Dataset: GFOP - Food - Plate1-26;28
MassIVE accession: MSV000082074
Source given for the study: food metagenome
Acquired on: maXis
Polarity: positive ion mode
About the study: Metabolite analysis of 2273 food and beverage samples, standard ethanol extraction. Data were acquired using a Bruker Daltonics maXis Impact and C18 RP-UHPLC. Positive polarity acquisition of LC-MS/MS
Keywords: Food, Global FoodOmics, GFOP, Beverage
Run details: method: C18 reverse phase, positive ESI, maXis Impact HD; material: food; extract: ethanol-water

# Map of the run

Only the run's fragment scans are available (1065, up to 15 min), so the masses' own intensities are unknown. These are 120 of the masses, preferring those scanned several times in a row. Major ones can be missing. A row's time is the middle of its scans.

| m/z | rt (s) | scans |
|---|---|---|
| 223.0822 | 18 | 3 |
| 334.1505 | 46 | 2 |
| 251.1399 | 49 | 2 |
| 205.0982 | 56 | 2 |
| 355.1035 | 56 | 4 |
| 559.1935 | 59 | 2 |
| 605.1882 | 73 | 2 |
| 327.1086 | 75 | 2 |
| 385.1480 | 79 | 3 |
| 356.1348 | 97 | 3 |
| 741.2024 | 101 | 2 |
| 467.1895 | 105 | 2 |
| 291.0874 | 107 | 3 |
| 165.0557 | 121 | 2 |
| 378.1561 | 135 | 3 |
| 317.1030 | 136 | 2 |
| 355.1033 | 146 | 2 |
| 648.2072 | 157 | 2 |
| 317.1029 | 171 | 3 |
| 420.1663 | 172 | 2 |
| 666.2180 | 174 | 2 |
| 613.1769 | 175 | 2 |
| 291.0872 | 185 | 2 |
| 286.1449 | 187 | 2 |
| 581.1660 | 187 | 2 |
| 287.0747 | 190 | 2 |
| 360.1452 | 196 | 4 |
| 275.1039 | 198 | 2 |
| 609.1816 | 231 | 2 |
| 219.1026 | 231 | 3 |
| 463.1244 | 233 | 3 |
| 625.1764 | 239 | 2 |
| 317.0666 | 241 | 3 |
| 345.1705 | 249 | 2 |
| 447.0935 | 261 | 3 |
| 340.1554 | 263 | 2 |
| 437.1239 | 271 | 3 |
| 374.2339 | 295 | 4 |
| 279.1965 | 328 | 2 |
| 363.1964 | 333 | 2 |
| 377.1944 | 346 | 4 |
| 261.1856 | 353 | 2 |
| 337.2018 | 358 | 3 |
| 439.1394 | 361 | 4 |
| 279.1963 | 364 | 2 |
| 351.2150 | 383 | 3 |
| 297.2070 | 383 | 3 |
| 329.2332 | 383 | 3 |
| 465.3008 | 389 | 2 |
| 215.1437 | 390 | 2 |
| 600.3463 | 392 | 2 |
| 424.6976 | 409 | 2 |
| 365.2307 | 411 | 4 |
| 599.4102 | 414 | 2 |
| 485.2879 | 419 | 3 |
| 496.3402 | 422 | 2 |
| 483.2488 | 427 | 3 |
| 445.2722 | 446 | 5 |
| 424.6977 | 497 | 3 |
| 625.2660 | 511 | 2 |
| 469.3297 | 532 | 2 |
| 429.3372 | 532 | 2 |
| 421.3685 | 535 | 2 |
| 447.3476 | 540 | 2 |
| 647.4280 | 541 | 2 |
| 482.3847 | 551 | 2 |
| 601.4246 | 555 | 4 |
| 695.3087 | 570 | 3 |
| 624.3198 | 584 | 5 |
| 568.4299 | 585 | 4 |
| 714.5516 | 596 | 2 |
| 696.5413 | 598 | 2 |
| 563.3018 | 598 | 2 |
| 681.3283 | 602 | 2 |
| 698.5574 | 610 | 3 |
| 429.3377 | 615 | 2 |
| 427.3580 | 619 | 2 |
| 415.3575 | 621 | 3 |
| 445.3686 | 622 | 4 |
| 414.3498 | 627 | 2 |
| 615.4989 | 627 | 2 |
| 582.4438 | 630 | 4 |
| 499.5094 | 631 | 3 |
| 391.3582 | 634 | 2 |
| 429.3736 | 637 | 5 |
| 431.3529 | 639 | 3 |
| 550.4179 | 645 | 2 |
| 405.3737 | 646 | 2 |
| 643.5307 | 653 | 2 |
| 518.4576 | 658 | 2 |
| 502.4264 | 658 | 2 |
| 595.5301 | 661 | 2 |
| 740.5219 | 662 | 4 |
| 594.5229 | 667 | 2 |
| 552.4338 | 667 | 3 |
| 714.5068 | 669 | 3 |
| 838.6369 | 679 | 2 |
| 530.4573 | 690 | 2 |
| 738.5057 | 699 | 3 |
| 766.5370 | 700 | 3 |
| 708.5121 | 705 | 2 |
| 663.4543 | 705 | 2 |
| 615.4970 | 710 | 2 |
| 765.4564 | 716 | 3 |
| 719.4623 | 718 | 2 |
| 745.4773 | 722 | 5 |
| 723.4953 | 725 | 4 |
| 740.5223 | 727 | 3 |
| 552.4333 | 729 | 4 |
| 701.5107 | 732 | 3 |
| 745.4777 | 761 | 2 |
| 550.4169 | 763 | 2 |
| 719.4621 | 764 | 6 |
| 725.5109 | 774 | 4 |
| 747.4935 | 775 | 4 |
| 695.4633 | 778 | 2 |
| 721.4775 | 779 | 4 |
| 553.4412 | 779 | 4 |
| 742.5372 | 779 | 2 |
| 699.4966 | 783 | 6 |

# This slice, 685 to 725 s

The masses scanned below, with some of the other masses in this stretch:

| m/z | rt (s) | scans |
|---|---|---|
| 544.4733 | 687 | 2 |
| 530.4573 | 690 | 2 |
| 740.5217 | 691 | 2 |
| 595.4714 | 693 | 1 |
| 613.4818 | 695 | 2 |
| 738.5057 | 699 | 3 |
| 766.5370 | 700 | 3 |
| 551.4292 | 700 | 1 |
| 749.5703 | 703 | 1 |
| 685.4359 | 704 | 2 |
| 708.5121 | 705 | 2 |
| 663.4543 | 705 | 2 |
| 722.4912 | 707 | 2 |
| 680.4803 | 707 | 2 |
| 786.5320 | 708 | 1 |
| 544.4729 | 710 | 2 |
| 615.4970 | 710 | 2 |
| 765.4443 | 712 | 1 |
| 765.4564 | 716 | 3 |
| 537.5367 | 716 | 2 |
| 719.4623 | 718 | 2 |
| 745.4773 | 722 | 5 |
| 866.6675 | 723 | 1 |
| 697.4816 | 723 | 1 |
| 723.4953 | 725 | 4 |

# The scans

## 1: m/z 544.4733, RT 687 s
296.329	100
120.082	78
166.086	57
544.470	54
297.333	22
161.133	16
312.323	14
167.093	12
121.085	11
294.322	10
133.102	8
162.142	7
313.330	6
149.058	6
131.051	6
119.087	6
Small ions: 133.102 C10H13+, 120.082 C8H10N+, 119.087 C9H11+. Commonly read as 120.082 (phenylalanine immonium), though other structures fit.

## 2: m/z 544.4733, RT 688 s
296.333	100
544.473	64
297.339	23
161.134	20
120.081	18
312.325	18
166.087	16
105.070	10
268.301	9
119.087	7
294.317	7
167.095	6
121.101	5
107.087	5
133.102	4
Tentative formulas, best first: C35H62NO3+, score 0.62. If right, neutral C35H61NO3, [M+H]+. Assuming C35H62NO3+: assigned ions: 296.333 C20H42N+, 294.317 C20H40N+, 268.301 C18H38N+, 166.087 C9H12NO2+, 161.134 C12H17+, 133.102 C10H13+, 121.101 C9H13+, 120.081 C8H10N+, 119.087 C9H11+, 107.087 C8H11+.

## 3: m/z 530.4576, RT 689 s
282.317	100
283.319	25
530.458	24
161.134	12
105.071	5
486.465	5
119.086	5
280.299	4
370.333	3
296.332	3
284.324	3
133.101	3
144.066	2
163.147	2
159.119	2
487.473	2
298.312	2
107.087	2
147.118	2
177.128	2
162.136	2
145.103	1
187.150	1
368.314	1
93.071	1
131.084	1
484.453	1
Tentative formulas, best first: C34H60NO3+, score 0.78. If right, neutral C34H59NO3, [M+H]+. Assuming C34H60NO3+: assigned product ions: 282.317 C19H40N+, 161.134 C12H17+, 119.086 C9H11+, 105.071 C8H9+.

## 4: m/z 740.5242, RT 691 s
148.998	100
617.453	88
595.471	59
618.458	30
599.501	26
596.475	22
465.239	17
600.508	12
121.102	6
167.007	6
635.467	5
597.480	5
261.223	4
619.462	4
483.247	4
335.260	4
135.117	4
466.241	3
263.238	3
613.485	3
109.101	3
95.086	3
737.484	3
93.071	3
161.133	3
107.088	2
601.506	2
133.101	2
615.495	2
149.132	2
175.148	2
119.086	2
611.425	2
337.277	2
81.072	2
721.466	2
Ion formula probably C41H75NO8P+. A better scan would help confirm this.

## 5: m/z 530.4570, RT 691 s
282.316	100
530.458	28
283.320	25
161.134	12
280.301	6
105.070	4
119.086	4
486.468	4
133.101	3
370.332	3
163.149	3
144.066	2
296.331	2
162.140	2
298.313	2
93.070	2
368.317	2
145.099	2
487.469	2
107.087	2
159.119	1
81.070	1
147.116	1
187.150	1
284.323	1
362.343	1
Small ions: 161.134 C12H17+. Tentative formulas, best first: C34H60NO3+, score 0.45.

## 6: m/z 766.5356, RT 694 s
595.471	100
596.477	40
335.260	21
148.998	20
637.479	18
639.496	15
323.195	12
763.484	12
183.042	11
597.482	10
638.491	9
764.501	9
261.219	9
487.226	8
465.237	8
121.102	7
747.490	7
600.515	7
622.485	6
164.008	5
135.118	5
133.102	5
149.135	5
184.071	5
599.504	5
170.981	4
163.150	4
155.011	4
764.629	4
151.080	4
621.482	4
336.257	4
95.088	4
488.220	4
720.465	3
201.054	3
Ion formula probably C43H77NO8P+. Estimated probability 0.77.
Peaks: 639.496: C41H68O3P+; 637.479: C41H66O3P+; 595.471: C32H68O7P+; 335.260: C21H35O3+; 135.118: C10H15+; 133.102: C10H13+; 121.102: C9H13+

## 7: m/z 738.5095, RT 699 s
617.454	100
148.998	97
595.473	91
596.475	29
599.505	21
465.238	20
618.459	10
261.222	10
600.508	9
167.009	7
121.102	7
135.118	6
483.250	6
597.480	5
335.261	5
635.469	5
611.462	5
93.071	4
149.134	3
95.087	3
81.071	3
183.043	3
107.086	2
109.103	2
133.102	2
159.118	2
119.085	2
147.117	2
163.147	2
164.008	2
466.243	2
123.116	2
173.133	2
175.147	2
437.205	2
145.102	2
Ion formula probably C41H73NO8P+.

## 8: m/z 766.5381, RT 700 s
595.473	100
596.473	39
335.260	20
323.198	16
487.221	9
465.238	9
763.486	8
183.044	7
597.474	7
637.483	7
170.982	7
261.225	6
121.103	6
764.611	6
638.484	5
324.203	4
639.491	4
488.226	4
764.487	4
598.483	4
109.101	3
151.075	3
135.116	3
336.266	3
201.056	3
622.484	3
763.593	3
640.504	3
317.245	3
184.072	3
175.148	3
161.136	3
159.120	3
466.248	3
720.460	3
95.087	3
Probably PE 38:5, C43H76NO8P, as [M+H]+. Estimated probability 0.75.
Peaks: 638.484: C40H64NO5+; 637.483: C34H70O8P+; 335.260: C21H35O3+; 183.044: C5H12O5P+

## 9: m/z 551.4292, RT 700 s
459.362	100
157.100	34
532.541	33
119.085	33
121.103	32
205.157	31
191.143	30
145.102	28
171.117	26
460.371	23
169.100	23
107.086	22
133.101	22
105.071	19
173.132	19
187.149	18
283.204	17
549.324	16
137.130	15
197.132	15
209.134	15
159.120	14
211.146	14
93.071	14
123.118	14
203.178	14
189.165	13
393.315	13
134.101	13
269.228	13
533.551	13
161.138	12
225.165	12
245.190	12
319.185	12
Small ions: 171.117 C13H15+, 145.102 C11H13+, 123.118 C9H15+, 121.103 C9H13+, 119.085 C9H11+, 107.086 C8H11+, 105.071 C8H9+.

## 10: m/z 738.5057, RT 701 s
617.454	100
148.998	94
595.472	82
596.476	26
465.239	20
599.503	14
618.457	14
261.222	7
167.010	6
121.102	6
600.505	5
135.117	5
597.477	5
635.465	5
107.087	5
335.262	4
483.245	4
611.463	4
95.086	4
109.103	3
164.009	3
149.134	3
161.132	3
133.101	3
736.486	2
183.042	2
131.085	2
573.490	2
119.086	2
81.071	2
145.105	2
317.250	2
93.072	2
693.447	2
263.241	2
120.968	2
Ion formula probably C41H73NO8P+.

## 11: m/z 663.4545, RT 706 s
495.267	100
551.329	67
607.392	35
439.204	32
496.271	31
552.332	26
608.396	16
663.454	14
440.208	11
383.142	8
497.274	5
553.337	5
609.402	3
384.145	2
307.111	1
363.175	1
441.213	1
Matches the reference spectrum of Tris(2,4-di-tert-butylphenyl)phosphate. Formula C42H63O4P, ion [M+H]+, structure CC(C)(C)c1ccc(OP(=O)(Oc2ccc(C(C)(C)C)cc2C(C)(C)C)Oc2ccc(C(C)(C)C)cc2C(C)(C)C)c(C(C)(C)C)c1. Belongs to Organic acids and derivatives > Organic phosphoric acids and derivatives.
Peaks: 663.454: precursor; 551.329: C34H48O4P+; 495.267: C30H40O4P+; 439.204: C26H32O4P+; 383.142: C22H24O4P+

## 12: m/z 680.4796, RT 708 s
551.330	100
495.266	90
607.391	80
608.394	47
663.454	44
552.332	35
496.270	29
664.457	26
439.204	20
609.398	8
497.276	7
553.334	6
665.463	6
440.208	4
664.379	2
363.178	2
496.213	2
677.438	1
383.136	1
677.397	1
Appears at about the same time as scan 11, and together they fit one molecule, C42H63O4P, as [M+H]+ there and [M+NH4]+ here. So this ion is probably C42H67NO4P+.

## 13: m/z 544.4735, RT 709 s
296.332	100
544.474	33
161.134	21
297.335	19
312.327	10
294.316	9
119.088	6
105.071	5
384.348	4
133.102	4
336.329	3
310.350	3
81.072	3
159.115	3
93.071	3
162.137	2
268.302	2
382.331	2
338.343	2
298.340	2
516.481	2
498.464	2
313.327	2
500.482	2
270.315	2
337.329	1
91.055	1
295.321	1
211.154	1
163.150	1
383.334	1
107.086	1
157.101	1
Ion C35H62NO3+; neutral C35H61NO3, RDBE 6; structure open.
Peaks: 544.474: precursor; 312.327: C20H42NO+; 296.332: C20H42N+; 161.134: C12H17+; 105.071: C8H9+

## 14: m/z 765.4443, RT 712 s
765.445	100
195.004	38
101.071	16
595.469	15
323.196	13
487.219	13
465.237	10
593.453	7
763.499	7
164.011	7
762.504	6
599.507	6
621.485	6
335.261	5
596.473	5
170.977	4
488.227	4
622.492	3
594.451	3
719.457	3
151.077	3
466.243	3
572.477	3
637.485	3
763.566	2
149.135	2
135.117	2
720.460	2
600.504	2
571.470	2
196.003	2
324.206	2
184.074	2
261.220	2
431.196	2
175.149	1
Small ions: 151.077 C9H11O2+, 135.117 C10H15+, 101.071 C4H9N2O+.

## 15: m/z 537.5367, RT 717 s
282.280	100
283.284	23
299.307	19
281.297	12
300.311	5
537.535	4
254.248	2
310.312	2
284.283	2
Tentatively N-[2-(hexadecanoylamino)ethyl]hexadecanamide, CCCCCCCCCCCCCCCC(=O)NCCNC(=O)CCCCCCCCCCCCCCC or a related isomer (C34H68N2O2, [M+H]+). Estimated probability 0.68. Class: Fatty Acyls.
Peaks: 537.535: precursor; 299.307: C18H39N2O+; 282.280: C18H36NO+; 281.297: C18H37N2+

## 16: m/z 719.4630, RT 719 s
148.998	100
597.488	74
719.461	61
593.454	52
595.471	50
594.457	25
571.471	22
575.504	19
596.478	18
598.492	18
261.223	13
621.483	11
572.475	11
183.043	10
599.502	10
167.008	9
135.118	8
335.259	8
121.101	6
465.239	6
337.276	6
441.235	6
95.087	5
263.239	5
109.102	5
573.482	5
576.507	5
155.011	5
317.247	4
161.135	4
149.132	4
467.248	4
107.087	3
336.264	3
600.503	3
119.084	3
Small ions: 135.118 C10H15+, 95.087 C7H11+.

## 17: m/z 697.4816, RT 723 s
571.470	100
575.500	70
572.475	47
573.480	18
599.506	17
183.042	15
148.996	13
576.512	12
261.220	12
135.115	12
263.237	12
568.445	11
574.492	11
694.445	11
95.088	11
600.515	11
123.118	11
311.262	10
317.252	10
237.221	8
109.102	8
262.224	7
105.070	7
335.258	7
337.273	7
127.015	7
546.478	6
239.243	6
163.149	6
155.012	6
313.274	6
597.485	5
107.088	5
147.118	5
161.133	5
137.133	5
Tentatively CCC=CCC=CCC=CCCCCCCCC(=O)OC(COC(=O)CCCCCCCC=CCCCCCC)COP(=O)(O)OCC or a related isomer (C39H69O8P, [M+H]+). Estimated probability 0.53. Class: Glycerophospholipids.
Peaks: 600.515: C39H68O4+•; 599.506: C39H67O4+; 576.512: C37H68O4+•; 313.274: C19H37O3+; 263.237: C18H31O+; 183.042: C5H12O5P+; 163.149: C12H19+; 161.133: C12H17+; 155.012: C3H8O5P+; 147.118: C11H15+; 137.133: C10H17+; 123.118: C9H15+; 109.102: C8H13+; 105.070: C8H9+
Candidates for C39H69O8P [M+H]+, with the chance of each: CCC=CCC=CCC=CCCCCCCCC(=O)OC(COC(=O)CCCCCCCC=CCCCCCC)COP(=O)(O)OCC (18%); CCC=CCC=CCC=CCCCCCCCCCC(=O)OC(COC(=O)CCCCCCCC=CCCCC)COP(=O)(O)OCC (6%); CCC=CCC=CCC=CCCCCCCCC(=O)OCC(COP(=O)(O)OCC)OC(=O)CCCCCCCC=CCCCCCC (in silico) (4%); something else (72%)

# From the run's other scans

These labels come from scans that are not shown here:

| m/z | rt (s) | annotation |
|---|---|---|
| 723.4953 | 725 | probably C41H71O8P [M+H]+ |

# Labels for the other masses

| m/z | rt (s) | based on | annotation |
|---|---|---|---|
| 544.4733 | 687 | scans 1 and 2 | unlabelled |
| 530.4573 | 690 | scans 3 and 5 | unlabelled |
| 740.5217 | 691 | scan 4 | tentatively C41H75NO8P+ |
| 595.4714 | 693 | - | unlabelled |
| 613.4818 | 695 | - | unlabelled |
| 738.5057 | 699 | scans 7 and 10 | tentatively C41H73NO8P+ |
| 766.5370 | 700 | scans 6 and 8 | likely PE 38:5, C43H76NO8P [M+H]+ |
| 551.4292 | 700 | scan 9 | unlabelled |
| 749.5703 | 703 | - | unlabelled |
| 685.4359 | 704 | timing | probably [M+Na]+ of the molecule that gives 663.4543 (putatively Tris(2,4-di-tert-butylphenyl)phosphate), usually a lab contaminant |
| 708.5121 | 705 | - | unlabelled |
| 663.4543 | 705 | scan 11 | putatively Tris(2,4-di-tert-butylphenyl)phosphate, C42H63O4P [M+H]+, usually a lab contaminant |
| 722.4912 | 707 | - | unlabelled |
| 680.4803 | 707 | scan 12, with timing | probably [M+NH4]+ of the molecule that gives 663.4543 (putatively Tris(2,4-di-tert-butylphenyl)phosphate), usually a lab contaminant |
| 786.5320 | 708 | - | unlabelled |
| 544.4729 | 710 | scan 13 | C35H62NO3+ |
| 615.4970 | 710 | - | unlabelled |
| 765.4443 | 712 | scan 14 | unlabelled |
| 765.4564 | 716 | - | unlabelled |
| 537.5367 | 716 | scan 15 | tentatively N-[2-(hexadecanoylamino)ethyl]hexadecanamide or an isomer, C34H68N2O2 [M+H]+, usually a lab contaminant |
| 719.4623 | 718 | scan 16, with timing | probably [M+Na]+ of the molecule that gives 697.4816 (C39H69O8P) |
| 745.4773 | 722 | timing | probably [M+Na]+ of the molecule that gives 723.4953 (C41H71O8P) |
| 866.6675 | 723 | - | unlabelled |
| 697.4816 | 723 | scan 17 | tentatively CCC=CCC=CCC=CCCCCCCCC(=O)OC(COC(=O)CCCCCCCC=CCCCCCC)COP(=O)(O)OCC or an isomer, C39H69O8P [M+H]+ |

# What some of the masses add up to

- At 705 s, 3 masses probably come from one molecule, putatively Tris(2,4-di-tert-butylphenyl)phosphate (C42H63O4P), usually a lab contaminant: 663.4543 [M+H]+, 685.4359 [M+Na]+ and 680.4803 [M+NH4]+.
- At 723 s, 2 masses probably come from one molecule, tentatively CCC=CCC=CCC=CCCCCCCCC(=O)OC(COC(=O)CCCCCCCC=CCCCCCC)COP(=O)(O)OCC or an isomer (C39H69O8P): 697.4816 [M+H]+ and 719.4623 [M+Na]+.
- At 725 s, 2 masses probably come from one molecule, C41H71O8P: 723.4953 [M+H]+ and 745.4773 [M+Na]+.